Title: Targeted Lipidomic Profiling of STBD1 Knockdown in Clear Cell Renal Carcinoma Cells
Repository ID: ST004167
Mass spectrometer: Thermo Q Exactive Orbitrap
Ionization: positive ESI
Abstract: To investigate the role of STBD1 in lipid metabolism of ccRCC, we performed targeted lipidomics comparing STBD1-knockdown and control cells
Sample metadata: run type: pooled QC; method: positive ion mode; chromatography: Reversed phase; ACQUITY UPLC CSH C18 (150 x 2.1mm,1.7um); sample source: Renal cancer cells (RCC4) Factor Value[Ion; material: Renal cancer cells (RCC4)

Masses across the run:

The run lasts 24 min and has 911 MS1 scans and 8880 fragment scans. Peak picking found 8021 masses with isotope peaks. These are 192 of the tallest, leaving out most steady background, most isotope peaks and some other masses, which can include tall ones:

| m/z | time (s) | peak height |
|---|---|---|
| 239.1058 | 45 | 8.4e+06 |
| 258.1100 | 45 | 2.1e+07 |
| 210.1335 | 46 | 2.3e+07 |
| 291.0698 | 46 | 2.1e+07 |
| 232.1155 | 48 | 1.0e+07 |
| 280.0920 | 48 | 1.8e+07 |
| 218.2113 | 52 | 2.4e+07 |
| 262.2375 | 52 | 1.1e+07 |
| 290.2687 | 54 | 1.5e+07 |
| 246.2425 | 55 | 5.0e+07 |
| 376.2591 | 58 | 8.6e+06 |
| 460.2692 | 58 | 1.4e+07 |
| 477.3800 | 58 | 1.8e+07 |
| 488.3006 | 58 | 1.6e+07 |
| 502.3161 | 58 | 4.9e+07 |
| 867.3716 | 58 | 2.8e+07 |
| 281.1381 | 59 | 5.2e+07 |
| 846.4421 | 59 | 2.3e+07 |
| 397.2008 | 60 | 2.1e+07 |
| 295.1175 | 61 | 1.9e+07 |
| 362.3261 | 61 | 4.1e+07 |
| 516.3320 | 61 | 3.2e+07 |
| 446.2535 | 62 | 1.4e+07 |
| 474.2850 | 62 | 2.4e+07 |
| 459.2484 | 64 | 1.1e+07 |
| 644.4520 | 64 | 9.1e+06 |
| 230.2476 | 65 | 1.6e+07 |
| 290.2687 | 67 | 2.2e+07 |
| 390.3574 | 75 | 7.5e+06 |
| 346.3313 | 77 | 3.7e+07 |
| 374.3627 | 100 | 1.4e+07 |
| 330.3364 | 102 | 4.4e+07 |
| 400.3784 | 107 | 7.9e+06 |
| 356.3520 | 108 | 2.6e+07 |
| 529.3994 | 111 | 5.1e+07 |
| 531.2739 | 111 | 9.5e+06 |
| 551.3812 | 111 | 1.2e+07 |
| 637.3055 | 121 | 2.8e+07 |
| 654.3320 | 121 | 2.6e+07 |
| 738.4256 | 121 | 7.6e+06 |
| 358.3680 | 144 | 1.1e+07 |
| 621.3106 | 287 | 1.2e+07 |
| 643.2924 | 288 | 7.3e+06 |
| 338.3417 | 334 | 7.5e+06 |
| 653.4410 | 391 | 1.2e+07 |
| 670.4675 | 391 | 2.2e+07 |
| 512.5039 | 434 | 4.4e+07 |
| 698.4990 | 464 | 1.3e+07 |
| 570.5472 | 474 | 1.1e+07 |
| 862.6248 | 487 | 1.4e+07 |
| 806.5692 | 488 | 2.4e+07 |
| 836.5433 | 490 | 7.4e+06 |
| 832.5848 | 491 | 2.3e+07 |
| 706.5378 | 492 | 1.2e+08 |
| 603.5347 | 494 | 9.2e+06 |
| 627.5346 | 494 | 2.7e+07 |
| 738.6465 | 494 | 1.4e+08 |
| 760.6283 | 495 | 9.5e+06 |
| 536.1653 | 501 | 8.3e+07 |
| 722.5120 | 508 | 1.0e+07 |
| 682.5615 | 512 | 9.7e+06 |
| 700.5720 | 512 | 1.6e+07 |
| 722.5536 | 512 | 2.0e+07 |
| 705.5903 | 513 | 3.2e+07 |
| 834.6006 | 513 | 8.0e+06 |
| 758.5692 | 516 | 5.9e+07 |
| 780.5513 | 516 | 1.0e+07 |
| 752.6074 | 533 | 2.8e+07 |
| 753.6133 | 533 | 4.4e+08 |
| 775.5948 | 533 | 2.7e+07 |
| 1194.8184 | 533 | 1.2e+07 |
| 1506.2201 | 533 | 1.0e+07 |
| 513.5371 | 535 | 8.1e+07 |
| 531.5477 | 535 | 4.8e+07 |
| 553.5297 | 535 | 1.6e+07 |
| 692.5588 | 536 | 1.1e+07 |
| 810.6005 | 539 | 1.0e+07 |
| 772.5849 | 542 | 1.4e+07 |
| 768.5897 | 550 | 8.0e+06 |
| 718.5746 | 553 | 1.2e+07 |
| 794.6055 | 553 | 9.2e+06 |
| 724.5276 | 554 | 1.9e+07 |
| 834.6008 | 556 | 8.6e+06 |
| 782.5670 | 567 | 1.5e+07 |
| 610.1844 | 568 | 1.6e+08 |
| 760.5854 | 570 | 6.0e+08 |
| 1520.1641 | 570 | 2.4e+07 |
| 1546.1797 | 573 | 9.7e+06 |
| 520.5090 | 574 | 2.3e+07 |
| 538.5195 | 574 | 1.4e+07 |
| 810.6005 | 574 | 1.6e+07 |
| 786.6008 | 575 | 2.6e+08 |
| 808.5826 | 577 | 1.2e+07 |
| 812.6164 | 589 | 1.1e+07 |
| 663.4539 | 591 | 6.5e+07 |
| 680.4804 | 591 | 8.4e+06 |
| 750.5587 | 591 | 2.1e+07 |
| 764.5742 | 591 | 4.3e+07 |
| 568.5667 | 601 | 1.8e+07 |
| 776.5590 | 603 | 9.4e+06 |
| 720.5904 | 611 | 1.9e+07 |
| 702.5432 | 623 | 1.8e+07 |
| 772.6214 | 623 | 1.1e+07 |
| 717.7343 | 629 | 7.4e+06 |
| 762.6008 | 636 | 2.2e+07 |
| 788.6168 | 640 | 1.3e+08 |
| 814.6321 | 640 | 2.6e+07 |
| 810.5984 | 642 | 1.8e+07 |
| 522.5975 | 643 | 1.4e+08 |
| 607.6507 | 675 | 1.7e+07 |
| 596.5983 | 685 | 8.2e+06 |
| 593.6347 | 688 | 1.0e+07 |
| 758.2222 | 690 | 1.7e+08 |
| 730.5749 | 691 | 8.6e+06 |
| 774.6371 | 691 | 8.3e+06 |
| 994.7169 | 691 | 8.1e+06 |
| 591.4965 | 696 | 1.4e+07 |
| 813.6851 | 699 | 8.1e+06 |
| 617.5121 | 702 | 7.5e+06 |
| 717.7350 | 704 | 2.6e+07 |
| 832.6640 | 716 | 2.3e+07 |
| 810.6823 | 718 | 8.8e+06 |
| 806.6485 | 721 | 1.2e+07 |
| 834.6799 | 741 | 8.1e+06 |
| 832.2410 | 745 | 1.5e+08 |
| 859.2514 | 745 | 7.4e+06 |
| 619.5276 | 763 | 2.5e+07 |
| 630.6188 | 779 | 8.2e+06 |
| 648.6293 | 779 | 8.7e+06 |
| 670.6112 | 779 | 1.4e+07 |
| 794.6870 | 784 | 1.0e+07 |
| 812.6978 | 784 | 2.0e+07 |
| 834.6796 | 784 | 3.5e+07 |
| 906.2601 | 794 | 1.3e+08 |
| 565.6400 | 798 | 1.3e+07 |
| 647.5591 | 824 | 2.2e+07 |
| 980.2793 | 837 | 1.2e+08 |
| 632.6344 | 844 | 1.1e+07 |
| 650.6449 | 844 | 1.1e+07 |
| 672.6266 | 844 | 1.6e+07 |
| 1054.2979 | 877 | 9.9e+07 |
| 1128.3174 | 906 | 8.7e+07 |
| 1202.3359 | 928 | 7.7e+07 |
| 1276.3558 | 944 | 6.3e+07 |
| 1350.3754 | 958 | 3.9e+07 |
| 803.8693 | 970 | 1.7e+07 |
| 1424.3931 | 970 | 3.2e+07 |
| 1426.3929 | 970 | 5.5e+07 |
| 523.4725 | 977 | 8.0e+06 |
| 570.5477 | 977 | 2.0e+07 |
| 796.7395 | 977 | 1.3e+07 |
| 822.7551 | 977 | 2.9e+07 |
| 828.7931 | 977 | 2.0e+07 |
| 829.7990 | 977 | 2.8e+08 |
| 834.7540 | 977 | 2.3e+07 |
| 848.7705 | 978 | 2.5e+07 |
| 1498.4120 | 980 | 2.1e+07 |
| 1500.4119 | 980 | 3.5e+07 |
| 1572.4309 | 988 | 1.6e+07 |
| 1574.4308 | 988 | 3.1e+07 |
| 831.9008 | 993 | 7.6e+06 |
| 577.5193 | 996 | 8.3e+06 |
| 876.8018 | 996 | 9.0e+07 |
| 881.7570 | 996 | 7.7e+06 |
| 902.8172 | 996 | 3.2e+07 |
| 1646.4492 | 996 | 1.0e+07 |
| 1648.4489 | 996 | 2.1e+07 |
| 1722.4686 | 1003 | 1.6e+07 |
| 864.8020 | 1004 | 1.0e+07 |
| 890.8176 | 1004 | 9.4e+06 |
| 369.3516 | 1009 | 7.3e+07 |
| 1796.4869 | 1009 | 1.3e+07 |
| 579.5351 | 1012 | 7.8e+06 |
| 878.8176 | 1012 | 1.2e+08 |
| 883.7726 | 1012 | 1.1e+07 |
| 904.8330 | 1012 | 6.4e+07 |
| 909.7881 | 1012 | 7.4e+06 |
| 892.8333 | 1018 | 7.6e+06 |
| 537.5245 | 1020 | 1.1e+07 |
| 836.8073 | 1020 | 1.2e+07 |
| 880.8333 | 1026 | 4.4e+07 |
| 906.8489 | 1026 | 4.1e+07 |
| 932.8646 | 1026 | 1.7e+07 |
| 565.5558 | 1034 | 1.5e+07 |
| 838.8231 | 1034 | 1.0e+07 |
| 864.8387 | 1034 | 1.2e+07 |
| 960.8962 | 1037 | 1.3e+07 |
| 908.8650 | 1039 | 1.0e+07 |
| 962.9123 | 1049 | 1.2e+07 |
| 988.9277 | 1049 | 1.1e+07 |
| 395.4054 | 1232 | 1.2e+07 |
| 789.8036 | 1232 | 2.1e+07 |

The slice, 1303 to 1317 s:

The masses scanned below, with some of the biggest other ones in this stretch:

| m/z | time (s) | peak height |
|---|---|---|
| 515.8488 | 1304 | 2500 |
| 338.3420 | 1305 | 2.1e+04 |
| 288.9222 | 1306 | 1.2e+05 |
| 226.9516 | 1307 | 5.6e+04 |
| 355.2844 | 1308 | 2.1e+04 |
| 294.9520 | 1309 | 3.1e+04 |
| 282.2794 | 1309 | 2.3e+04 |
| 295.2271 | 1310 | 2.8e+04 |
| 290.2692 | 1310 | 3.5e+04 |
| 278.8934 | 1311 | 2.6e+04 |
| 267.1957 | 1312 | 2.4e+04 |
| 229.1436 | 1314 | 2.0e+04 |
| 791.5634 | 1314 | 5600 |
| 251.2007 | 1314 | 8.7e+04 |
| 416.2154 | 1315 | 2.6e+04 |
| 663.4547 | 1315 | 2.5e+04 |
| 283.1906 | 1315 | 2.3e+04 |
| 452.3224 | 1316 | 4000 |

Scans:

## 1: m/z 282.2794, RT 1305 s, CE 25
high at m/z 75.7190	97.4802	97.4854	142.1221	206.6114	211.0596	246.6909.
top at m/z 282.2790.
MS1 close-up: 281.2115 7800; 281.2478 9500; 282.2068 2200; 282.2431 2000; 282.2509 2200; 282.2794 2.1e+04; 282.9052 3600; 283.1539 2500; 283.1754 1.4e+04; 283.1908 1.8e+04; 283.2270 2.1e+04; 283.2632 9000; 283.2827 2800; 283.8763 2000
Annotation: Tentative composition C18H36NO+. A better scan would help confirm this. Some main peaks are unassigned, so the spectrum may be mixed.

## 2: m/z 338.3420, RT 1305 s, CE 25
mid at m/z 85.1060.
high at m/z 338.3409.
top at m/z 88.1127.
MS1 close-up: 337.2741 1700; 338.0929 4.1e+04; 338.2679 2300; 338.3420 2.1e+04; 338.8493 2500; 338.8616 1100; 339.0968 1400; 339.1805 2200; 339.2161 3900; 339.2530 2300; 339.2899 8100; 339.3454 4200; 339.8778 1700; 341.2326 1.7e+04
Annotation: Tentative composition C22H44NO+. A better scan would help confirm this. Confidence 0.86. The spectrum may be mixed.
Structure candidates for C22H43NO [M+H]+, most likely first:
N-pentylheptadec-9-enamide, CCCCCCCC=CCCCCCCCC(=O)NCCCCC: 0.28
other: 0.72
Assigned peaks:
88.1127 C5H14N+
338.3409 C22H44NO+ precursor

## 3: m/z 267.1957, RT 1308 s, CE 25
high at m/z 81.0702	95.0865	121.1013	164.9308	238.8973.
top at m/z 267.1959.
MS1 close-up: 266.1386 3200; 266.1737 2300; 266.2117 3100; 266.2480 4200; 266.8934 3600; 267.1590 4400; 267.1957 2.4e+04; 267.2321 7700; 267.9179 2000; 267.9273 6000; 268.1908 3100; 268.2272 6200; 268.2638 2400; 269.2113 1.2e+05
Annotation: Tentative composition C16H27O3+. A better scan would help confirm this. Confidence 0.83.
Structure candidates for C16H26O3 [M+H]+, most likely first:
CC1CCC2C(C)COC3CC4(C)CCC1C32OO4: 0.12
17-methyl-1,6-dioxacycloheptadeca-4,7-dien-2-one, CC1CCCCCCCCC=COC=CCC(=O)O1: 0.08
COC(=O)C1=CCC(C(C)(O)CCC=C(C)C)CC1: 0.04
other: 0.76
Assigned peaks:
81.0702 C6H9+
95.0865 C7H11+
121.1013 C9H13+
267.1959 C16H27O3+ precursor

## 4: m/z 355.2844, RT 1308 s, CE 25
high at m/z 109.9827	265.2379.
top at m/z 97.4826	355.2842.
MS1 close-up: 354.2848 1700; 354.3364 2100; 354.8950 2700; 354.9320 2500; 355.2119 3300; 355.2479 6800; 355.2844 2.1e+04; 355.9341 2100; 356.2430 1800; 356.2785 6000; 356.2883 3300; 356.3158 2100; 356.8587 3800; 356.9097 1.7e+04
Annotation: Tentative composition C21H39O4+. A better scan would help confirm this.

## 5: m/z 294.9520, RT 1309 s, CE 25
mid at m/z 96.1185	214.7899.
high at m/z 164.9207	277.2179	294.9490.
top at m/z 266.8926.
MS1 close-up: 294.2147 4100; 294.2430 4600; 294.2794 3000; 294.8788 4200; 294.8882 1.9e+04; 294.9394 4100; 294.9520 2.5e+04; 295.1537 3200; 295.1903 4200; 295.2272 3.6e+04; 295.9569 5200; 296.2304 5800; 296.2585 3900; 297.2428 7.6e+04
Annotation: Likely inorganic or metal-containing ion. Confidence 0.65. The spectrum may be mixed.

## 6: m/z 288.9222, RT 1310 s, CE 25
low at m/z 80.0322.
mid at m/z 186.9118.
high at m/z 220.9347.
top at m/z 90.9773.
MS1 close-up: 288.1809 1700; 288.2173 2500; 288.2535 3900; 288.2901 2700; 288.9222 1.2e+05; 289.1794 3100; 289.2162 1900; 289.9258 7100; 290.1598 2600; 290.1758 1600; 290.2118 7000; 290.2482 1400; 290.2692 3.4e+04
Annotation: Likely inorganic or metal-containing ion. Confidence 0.65.

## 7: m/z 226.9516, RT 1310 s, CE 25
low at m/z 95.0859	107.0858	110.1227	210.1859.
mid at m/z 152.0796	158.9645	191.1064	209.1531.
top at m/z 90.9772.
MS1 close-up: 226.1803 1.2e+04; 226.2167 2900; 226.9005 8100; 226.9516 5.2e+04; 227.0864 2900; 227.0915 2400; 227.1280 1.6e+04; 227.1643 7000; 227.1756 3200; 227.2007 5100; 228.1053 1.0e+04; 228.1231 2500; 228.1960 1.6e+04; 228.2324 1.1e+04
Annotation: Likely salt cluster ion. Confidence 0.97.

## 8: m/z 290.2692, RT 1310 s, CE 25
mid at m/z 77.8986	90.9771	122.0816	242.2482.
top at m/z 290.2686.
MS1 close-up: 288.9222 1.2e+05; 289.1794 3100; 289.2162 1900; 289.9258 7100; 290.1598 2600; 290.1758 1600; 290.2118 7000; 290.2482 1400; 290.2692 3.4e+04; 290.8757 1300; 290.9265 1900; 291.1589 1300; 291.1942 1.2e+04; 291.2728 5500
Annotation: Tentative composition C16H36NO3+. Confidence 0.88.
Assigned peaks:
122.0816 C4H12NO3+
242.2482 C15H32NO+
290.2686 C16H36NO3+ precursor

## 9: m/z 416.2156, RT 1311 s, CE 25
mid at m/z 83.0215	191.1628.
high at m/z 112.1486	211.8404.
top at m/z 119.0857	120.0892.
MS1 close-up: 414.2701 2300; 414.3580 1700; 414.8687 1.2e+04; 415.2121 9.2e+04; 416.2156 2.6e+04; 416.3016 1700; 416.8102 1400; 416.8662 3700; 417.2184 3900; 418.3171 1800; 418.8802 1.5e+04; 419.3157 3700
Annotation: Tentative composition C24H31O6+. The selected precursor is its M+1 isotope peak.

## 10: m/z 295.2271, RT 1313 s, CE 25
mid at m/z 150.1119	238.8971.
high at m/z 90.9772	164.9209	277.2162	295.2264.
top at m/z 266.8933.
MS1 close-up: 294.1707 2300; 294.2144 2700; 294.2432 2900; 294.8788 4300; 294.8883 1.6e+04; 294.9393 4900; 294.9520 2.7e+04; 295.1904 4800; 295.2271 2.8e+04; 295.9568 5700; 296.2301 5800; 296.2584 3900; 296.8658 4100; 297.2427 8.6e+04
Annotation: Tentative composition C18H31O3+. A better scan would help confirm this. Some main peaks are unassigned, so the spectrum may be mixed. The spectrum may be mixed.

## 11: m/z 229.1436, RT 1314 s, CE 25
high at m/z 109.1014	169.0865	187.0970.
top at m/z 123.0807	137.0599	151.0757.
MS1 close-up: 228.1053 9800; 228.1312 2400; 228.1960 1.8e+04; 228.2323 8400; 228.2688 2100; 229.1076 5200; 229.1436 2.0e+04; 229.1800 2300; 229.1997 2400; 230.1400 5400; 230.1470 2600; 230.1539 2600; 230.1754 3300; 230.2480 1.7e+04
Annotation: Likely formula C12H20O4 ([M+H]+, ion C12H21O4+). Confidence 0.85.
Assigned peaks:
109.1014 C8H13+
123.0807 C8H11O+
151.0757 C9H11O2+
169.0865 C9H13O3+
187.0970 C9H15O4+

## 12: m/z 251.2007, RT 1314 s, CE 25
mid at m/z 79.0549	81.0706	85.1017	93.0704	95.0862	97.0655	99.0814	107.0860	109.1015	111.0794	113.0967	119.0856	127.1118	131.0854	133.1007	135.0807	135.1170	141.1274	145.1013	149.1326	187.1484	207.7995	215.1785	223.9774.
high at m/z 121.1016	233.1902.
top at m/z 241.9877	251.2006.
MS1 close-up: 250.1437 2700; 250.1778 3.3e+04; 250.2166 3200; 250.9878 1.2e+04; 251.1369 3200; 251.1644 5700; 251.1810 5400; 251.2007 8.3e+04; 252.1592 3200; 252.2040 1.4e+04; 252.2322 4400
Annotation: Composition C16H27O2+; not identified further. Confidence 0.91.
Assigned peaks:
79.0549 C6H7+
81.0706 C6H9+
85.1017 C6H13+
93.0704 C7H9+
95.0862 C7H11+
97.0655 C6H9O+
99.0814 C6H11O+
107.0860 C8H11+
109.1015 C8H13+
113.0967 C7H13O+
119.0856 C9H11+
121.1016 C9H13+
127.1118 C8H15O+
131.0854 C10H11+
135.0807 C9H11O+
135.1170 C10H15+
141.1274 C9H17O+
149.1326 C11H17+
187.1484 C14H19+
233.1902 C16H25O+
251.2006 C16H27O2+ precursor

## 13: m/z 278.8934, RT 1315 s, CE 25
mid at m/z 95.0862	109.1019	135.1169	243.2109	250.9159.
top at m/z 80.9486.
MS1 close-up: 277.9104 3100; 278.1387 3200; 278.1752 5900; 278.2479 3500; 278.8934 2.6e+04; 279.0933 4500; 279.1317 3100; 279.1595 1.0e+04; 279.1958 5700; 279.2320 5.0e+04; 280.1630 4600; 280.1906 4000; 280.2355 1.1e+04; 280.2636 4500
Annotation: Likely inorganic or metal-containing ion. A better scan would help confirm this. Confidence 0.78. The spectrum may be mixed.

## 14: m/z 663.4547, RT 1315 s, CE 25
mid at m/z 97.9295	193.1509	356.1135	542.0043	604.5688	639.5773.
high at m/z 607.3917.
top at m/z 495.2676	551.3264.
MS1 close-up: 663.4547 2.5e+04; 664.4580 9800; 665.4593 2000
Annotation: Composition C42H64O4P+; not identified further. A better scan would help confirm this.

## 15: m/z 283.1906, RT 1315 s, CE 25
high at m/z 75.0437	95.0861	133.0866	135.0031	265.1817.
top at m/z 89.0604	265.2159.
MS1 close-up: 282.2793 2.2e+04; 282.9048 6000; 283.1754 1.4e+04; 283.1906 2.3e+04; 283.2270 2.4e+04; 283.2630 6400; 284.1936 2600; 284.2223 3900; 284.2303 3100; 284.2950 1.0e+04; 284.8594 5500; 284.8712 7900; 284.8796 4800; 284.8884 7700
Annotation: Tentative composition C16H27O4+. A better scan would help confirm this. Confidence 0.76. The spectrum may be mixed.
Assigned peaks:
75.0437 C3H7O2+
95.0861 C7H11+
265.1817 C16H25O3+

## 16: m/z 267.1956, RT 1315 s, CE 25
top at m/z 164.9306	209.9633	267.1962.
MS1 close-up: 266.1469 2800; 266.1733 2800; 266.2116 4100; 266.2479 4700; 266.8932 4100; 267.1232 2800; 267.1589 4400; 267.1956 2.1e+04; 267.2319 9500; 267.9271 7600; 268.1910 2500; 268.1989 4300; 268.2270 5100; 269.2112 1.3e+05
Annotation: Composition C16H27O3+; not identified further. A better scan would help confirm this. The spectrum may be mixed.

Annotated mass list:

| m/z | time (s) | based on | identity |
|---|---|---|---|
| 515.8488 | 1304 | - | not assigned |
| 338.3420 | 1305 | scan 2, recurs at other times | tentatively C22H44NO+ (the spectrum may be mixed) (perhaps background, or a peak's tail) |
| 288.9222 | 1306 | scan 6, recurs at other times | probably an inorganic or metal-containing ion (perhaps background, or a peak's tail) |
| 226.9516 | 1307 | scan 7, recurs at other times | probably a salt cluster ion (perhaps background, or a peak's tail) |
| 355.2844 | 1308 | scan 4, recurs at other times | tentatively C21H39O4+ (perhaps background, or a peak's tail) |
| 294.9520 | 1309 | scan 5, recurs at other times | probably an inorganic or metal-containing ion (perhaps background, or a peak's tail) |
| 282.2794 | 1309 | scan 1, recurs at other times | tentatively C18H36NO+ (the spectrum may be mixed) (perhaps background, or a peak's tail) |
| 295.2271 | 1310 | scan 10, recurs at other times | tentatively C18H31O3+ (the spectrum may be mixed) (perhaps background, or a peak's tail) |
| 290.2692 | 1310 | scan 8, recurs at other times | tentatively C16H36NO3+ (perhaps background, or a peak's tail) |
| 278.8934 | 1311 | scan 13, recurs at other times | probably an inorganic or metal-containing ion (perhaps background, or a peak's tail) |
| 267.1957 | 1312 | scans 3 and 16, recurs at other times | tentatively C16H27O3+ (perhaps background, or a peak's tail) |
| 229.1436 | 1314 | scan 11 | probably C12H20O4 [M+H]+ |
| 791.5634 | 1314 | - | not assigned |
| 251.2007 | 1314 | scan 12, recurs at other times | C16H27O2+ (perhaps background, or a peak's tail) |
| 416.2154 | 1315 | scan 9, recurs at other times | perhaps an isotope peak of C24H31O6+ (perhaps background, or a peak's tail) |
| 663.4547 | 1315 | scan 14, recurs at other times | probably C42H64O4P+ (perhaps background, or a peak's tail) |
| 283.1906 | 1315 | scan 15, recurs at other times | tentatively C16H27O4+ (the spectrum may be mixed) (perhaps background, or a peak's tail) |
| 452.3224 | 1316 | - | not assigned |